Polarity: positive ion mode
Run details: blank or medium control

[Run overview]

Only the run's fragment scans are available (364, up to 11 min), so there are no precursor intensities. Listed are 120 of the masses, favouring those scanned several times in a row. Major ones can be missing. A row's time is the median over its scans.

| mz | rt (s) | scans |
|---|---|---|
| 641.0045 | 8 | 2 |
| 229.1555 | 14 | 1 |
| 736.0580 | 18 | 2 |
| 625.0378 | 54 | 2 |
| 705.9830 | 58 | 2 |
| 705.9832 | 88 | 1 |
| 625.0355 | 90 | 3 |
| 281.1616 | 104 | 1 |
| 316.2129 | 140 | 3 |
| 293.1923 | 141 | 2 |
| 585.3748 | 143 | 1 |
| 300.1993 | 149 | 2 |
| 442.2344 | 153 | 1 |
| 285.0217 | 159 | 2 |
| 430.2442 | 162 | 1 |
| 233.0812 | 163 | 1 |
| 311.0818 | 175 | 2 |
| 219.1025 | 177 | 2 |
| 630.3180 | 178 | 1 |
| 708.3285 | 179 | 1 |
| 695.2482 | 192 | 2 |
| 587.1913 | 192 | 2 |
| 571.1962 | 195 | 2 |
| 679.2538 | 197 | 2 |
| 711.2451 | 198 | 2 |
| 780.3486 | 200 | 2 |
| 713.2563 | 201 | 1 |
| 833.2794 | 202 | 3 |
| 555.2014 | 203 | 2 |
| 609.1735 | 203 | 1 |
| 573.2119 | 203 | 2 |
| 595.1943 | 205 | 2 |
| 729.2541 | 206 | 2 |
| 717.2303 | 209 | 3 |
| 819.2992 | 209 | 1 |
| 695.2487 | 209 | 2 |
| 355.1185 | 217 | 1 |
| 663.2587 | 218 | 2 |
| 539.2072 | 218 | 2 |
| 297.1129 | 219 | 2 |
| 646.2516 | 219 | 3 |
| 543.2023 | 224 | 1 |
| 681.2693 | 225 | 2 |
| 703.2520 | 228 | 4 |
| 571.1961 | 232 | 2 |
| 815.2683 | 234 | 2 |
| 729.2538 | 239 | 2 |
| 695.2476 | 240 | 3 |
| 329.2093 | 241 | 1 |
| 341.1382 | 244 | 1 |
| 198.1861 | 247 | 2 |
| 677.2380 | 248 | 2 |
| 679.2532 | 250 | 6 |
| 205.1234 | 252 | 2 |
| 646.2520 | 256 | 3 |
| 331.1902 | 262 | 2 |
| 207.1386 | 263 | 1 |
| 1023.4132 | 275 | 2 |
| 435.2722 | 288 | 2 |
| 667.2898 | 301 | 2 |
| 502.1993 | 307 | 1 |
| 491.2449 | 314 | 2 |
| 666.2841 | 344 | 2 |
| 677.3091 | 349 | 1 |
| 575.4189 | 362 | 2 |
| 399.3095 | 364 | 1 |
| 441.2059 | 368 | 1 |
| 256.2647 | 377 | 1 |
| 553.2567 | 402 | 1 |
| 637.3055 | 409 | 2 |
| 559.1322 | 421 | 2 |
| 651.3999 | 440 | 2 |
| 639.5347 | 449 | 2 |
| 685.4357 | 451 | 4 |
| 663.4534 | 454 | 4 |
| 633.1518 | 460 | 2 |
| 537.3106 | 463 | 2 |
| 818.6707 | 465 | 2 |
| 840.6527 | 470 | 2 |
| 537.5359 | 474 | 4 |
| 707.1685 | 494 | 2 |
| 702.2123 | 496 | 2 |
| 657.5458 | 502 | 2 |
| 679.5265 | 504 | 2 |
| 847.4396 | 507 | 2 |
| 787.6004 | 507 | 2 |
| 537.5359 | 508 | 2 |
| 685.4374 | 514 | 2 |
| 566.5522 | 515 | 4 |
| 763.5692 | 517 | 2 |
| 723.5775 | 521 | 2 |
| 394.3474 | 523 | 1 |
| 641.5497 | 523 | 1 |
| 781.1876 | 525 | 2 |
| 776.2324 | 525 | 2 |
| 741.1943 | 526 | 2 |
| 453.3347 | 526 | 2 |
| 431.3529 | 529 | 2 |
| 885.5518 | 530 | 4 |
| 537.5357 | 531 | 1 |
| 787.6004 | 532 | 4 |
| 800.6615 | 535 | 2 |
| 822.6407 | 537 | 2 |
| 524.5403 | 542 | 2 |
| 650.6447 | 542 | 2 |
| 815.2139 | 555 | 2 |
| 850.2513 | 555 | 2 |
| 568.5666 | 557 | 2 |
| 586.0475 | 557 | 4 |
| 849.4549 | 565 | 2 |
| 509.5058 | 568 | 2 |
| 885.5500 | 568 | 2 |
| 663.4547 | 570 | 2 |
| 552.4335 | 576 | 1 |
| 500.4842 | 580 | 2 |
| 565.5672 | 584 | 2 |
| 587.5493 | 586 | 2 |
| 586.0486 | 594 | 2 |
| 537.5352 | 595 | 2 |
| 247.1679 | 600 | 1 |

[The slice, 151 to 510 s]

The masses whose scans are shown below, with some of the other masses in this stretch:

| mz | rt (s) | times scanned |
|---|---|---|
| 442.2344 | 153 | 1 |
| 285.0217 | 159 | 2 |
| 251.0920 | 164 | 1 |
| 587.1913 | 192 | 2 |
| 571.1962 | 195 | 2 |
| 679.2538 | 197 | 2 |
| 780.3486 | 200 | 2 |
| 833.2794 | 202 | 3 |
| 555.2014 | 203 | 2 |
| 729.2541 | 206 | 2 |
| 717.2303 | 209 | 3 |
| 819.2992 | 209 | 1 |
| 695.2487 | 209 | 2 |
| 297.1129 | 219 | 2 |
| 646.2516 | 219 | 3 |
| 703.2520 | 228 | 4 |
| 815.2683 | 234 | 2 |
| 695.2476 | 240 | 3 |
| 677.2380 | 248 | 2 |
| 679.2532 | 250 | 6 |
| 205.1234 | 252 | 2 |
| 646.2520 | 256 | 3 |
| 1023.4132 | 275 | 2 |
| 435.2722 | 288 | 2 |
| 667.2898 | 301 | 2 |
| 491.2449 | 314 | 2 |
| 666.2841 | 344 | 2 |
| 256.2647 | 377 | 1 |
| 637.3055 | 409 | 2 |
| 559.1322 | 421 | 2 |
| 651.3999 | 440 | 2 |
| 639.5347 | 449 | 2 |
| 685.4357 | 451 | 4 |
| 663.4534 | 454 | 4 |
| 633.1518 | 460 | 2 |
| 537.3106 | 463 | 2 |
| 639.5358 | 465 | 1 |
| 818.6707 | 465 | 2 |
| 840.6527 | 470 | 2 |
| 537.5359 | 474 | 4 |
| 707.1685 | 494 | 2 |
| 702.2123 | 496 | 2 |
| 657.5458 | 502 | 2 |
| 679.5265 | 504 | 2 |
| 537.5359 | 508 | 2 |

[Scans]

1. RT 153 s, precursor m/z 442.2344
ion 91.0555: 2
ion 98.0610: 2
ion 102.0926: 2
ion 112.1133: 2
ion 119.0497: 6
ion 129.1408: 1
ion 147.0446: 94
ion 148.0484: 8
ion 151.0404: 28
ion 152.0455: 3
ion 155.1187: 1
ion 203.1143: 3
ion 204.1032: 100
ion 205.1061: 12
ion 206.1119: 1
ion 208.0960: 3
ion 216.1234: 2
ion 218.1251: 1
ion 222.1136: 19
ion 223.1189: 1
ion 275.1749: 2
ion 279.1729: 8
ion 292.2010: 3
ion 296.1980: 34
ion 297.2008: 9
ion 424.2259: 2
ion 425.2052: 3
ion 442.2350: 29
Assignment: C24H32N3O5+; most likely C24H31N3O5 as [M+H]+. No structure assigned.
Annotated peaks: m/z 119.0497 C8H7O+ | m/z 147.0446 C9H7O2+ | m/z 222.1136 C12H16NO3+ | m/z 296.1980 C15H26N3O3+ | m/z 442.2350 precursor
Ranked candidates for C24H31N3O5 [M+H]+: COc1cc(C(=O)NCCCCNCCCNC(=O)C=Cc2ccc(O)cc2)ccc1O (in silico), p=0.22 | none of these, p=0.78

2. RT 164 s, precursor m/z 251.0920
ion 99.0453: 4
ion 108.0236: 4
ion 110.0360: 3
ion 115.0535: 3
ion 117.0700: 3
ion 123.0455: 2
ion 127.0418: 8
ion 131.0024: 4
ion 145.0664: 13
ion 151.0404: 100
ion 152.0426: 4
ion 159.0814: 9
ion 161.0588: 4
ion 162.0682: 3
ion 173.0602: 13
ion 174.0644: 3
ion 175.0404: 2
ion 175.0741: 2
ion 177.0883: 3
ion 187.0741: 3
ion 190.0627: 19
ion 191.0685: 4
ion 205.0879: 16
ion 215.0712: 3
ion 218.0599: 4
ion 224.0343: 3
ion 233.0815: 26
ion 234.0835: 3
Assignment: Composition C13H15O5+; not identified further. This ion alone may not settle the call.

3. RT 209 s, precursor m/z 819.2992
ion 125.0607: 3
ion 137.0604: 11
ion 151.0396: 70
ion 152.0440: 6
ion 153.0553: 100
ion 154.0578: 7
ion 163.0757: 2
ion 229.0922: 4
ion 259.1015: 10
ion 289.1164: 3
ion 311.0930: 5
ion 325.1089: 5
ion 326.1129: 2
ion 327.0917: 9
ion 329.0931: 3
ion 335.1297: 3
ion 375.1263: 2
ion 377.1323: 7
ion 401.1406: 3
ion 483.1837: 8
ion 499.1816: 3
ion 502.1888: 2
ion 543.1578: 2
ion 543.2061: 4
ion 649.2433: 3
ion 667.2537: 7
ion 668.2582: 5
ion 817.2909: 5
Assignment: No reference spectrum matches. No formula scored well. Fragments with one fitting formula: 153.0553 C8H9O3+, 137.0604 C8H9O2+.

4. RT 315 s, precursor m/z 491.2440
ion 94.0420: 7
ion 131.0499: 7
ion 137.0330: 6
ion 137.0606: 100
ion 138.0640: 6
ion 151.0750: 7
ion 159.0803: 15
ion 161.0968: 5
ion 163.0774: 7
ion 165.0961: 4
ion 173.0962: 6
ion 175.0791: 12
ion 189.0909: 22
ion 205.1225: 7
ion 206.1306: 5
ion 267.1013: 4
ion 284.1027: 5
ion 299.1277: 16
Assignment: Tentative composition C30H35O6+.
Annotated peaks: m/z 131.0499 C9H7O+ | m/z 137.0606 C8H9O2+ | m/z 151.0750 C9H11O2+ | m/z 159.0803 C11H11O+ | m/z 161.0968 C11H13O+ | m/z 173.0962 C12H13O+ | m/z 189.0909 C12H13O2+ | m/z 205.1225 C13H17O2+ | m/z 267.1013 C17H15O3+ | m/z 299.1277 C18H19O4+

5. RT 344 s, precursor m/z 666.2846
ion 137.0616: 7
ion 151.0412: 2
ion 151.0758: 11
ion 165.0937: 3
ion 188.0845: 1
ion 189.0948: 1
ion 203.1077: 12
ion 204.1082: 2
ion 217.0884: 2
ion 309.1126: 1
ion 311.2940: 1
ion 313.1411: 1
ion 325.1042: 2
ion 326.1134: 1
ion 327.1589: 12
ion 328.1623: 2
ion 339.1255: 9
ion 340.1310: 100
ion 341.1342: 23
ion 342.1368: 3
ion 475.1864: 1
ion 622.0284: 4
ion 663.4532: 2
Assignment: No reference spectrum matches. Ranked ion formulas (unconfirmed): C35H44N3O8S+ 0.08. Fragments with one fitting formula: 151.0758 C9H11O2+.

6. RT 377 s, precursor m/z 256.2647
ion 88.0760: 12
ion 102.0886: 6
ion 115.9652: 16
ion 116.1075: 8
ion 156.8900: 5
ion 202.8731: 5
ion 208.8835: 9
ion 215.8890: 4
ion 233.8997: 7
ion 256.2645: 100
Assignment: Composition C16H34NO+; not identified further. A better scan would help confirm this.

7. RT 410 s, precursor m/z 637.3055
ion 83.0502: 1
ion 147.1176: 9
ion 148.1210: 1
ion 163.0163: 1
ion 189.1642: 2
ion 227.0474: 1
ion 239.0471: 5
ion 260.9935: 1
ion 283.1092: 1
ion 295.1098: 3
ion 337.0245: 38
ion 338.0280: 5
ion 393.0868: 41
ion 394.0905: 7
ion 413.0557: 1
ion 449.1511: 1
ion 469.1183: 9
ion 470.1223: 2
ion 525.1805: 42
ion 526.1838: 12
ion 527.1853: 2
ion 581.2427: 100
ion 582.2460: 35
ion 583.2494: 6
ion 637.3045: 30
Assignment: Tentative composition C33H51O8P2+.
Annotated peaks: m/z 147.1176 C11H15+ | m/z 239.0471 C11H12O4P+ | m/z 337.0245 C11H15O8P2+ | m/z 393.0868 C15H23O8P2+ | m/z 469.1183 C21H27O8P2+ | m/z 525.1805 C25H35O8P2+ | m/z 581.2427 C29H43O8P2+ (C4H8 lost) | m/z 637.3045 precursor
Ranked candidates for C33H50O8P2 [M+H]+: CC(C)(C)c1ccc(OP2(=O)OCC3(CO2)COP(=O)(Oc2ccc(C(C)(C)C)cc2C(C)(C)C)OC3)c(C(C)(C)C)c1, p=0.47 | none of these, p=0.53

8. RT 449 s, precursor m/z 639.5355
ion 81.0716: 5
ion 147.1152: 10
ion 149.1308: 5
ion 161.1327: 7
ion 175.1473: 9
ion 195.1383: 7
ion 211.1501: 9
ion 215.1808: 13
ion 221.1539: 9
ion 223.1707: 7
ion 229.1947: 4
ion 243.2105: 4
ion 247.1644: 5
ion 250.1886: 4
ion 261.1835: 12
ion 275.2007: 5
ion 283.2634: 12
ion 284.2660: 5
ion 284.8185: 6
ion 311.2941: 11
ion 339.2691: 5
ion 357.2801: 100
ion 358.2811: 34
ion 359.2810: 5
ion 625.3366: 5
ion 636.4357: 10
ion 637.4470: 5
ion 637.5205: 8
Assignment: Tentative composition C42H71O4+. A better scan would help confirm this.
Annotated peaks: m/z 161.1327 C12H17+ | m/z 195.1383 C12H19O2+ | m/z 221.1539 C14H21O2+ | m/z 229.1947 C17H25+ | m/z 243.2105 C18H27+ | m/z 275.2007 C18H27O2+ | m/z 283.2634 C18H35O2+ | m/z 311.2941 C20H39O2+ | m/z 339.2691 C24H35O+ | m/z 357.2801 C24H37O2+

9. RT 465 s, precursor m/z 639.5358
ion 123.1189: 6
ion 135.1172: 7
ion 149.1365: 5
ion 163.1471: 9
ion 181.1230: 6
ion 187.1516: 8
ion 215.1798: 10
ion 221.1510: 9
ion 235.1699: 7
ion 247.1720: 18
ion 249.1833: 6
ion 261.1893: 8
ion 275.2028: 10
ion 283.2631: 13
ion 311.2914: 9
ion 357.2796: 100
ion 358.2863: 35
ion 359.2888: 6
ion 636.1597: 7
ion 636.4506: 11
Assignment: Tentative composition C42H71O4+. A better scan would help confirm this.
Annotated peaks: m/z 135.1172 C10H15+ | m/z 181.1230 C11H17O2+ | m/z 215.1798 C16H23+ | m/z 235.1699 C15H23O2+ | m/z 283.2631 C18H35O2+ | m/z 357.2796 C24H37O2+ | m/z 358.2863 C24H38O2+•

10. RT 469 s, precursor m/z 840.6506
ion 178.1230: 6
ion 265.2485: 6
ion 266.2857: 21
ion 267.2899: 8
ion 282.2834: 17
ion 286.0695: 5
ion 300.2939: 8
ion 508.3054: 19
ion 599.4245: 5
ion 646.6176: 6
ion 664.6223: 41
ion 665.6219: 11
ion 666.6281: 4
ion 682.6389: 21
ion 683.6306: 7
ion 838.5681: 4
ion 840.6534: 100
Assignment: Tentative composition C46H91NNaO10+. This ion alone may not settle the call.

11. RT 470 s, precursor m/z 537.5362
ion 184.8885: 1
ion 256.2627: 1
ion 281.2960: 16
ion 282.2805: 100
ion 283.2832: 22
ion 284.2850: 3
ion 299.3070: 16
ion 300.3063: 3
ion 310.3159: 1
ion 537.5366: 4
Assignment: Tentatively N-[2-(hexadecanoylamino)ethyl]hexadecanamide, CCCCCCCCCCCCCCCC(=O)NCCNC(=O)CCCCCCCCCCCCCCC or a related isomer (C34H68N2O2, [M+H]+). Class: Fatty Acyls.
Annotated peaks: m/z 281.2960 C18H37N2+ | m/z 282.2805 C18H36NO+ | m/z 299.3070 C18H39N2O+ | m/z 537.5366 precursor

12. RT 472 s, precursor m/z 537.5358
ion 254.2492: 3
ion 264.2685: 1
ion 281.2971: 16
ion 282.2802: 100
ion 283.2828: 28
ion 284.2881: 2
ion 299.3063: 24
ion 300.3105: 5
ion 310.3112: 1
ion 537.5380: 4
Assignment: Tentatively N-[2-(hexadecanoylamino)ethyl]hexadecanamide, CCCCCCCCCCCCCCCC(=O)NCCNC(=O)CCCCCCCCCCCCCCC or a related isomer (C34H68N2O2, [M+H]+). Class: Fatty Acyls.
Annotated peaks: m/z 282.2802 C18H36NO+ | m/z 299.3063 C18H39N2O+ | m/z 537.5380 precursor

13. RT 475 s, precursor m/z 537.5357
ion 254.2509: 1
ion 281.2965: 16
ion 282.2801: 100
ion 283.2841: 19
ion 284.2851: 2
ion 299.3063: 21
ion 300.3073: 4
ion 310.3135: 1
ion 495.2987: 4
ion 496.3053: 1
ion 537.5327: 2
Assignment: Tentatively N-[2-(hexadecanoylamino)ethyl]hexadecanamide, CCCCCCCCCCCCCCCC(=O)NCCNC(=O)CCCCCCCCCCCCCCC or a related isomer (C34H68N2O2, [M+H]+). Class: Fatty Acyls.
Annotated peaks: m/z 281.2965 C18H37N2+ | m/z 282.2801 C18H36NO+ | m/z 299.3063 C18H39N2O+ | m/z 537.5327 precursor

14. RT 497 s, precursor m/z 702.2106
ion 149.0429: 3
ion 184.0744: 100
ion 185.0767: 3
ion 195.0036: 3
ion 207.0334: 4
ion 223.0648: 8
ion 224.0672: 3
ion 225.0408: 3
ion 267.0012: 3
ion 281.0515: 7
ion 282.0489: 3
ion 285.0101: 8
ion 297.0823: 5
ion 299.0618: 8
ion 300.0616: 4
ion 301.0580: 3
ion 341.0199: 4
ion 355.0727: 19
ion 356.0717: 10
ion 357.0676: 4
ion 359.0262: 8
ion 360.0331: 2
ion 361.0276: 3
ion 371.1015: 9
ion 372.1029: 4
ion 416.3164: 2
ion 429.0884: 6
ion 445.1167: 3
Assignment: Likely siloxane background ion. A better scan would help confirm this.

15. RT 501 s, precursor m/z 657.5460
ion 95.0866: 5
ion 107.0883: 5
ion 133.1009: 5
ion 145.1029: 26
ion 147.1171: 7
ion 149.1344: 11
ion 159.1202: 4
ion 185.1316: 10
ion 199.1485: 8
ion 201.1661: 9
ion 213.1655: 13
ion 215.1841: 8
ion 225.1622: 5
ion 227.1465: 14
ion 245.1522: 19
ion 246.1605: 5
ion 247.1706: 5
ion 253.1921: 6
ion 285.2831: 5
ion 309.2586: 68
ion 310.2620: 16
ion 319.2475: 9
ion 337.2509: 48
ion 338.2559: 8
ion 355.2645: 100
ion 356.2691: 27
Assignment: Tentative composition C42H73O5+. A better scan would help confirm this.

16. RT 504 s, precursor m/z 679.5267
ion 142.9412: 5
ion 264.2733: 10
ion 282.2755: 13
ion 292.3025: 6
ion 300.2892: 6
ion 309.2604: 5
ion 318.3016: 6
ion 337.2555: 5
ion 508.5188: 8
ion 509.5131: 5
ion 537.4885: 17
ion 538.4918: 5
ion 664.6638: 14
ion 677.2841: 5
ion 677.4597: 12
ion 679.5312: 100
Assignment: Tentative composition C42H72NaO5+. This ion alone may not settle the call.

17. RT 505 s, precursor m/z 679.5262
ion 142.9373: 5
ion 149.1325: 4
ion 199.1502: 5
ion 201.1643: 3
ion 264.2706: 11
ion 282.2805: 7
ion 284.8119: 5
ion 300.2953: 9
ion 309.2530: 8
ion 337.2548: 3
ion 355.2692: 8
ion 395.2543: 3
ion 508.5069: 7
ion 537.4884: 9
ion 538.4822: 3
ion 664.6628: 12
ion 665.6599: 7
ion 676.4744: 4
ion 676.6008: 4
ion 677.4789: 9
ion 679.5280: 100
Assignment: Tentative composition C42H72NaO5+. This ion alone may not settle the call.

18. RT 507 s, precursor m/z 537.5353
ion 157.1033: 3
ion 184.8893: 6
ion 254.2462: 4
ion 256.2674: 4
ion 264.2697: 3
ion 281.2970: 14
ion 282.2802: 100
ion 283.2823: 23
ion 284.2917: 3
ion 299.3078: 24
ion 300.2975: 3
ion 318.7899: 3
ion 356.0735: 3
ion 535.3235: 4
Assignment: Tentatively N-[2-(hexadecanoylamino)ethyl]hexadecanamide, CCCCCCCCCCCCCCCC(=O)NCCNC(=O)CCCCCCCCCCCCCCC or a related isomer (C34H68N2O2, [M+H]+). Class: Fatty Acyls. A better scan would help confirm this.
Annotated peaks: m/z 282.2802 C18H36NO+

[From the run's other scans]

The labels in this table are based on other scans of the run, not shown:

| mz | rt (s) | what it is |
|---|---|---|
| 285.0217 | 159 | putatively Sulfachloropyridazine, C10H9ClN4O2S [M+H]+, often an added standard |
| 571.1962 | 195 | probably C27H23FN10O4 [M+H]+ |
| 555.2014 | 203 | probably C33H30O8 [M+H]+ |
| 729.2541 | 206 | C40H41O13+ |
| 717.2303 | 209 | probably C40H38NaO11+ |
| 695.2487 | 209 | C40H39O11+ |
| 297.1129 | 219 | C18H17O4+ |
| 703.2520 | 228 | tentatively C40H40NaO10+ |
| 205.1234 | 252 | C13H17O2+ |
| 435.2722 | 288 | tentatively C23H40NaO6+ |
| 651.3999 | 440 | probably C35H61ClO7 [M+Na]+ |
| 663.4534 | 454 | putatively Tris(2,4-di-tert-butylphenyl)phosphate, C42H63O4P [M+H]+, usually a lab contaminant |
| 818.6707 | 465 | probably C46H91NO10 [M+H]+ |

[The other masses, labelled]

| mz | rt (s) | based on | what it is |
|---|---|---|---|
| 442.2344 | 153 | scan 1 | probably C24H31N3O5 [M+H]+ |
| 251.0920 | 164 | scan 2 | probably C13H15O5+ |
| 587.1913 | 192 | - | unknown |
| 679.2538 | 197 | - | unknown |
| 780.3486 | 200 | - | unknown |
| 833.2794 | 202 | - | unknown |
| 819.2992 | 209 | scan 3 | unknown |
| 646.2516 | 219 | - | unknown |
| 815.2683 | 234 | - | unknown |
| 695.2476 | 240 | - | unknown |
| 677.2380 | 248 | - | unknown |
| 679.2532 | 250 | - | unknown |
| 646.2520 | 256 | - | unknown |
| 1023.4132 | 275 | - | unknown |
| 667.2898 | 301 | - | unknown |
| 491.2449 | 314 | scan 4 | tentatively C30H35O6+ |
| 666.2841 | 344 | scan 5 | unknown |
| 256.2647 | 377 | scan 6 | probably C16H34NO+ |
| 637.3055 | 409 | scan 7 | tentatively C33H51O8P2+ |
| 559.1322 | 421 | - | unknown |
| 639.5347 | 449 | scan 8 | tentatively C42H71O4+ |
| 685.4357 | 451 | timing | probably [M+Na]+ of the molecule that gives 663.4534 (putatively Tris(2,4-di-tert-butylphenyl)phosphate), usually a lab contaminant |
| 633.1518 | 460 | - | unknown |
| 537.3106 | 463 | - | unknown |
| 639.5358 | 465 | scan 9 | tentatively C42H71O4+ |
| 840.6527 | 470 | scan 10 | tentatively C46H91NNaO10+ |
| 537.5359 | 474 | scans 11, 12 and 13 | tentatively N-[2-(hexadecanoylamino)ethyl]hexadecanamide or an isomer, C34H68N2O2 [M+H]+, usually a lab contaminant |
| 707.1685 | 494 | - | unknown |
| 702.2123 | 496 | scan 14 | probably a siloxane background ion |
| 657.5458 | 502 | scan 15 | tentatively C42H73O5+ |
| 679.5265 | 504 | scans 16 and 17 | tentatively C42H72NaO5+ |
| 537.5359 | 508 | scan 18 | tentatively N-[2-(hexadecanoylamino)ethyl]hexadecanamide or an isomer, C34H68N2O2 [M+H]+, usually a lab contaminant |

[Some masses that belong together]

- At 454 s, 2 masses probably come from one molecule, putatively Tris(2,4-di-tert-butylphenyl)phosphate (C42H63O4P), usually a lab contaminant: 663.4534 [M+H]+ and 685.4357 [M+Na]+.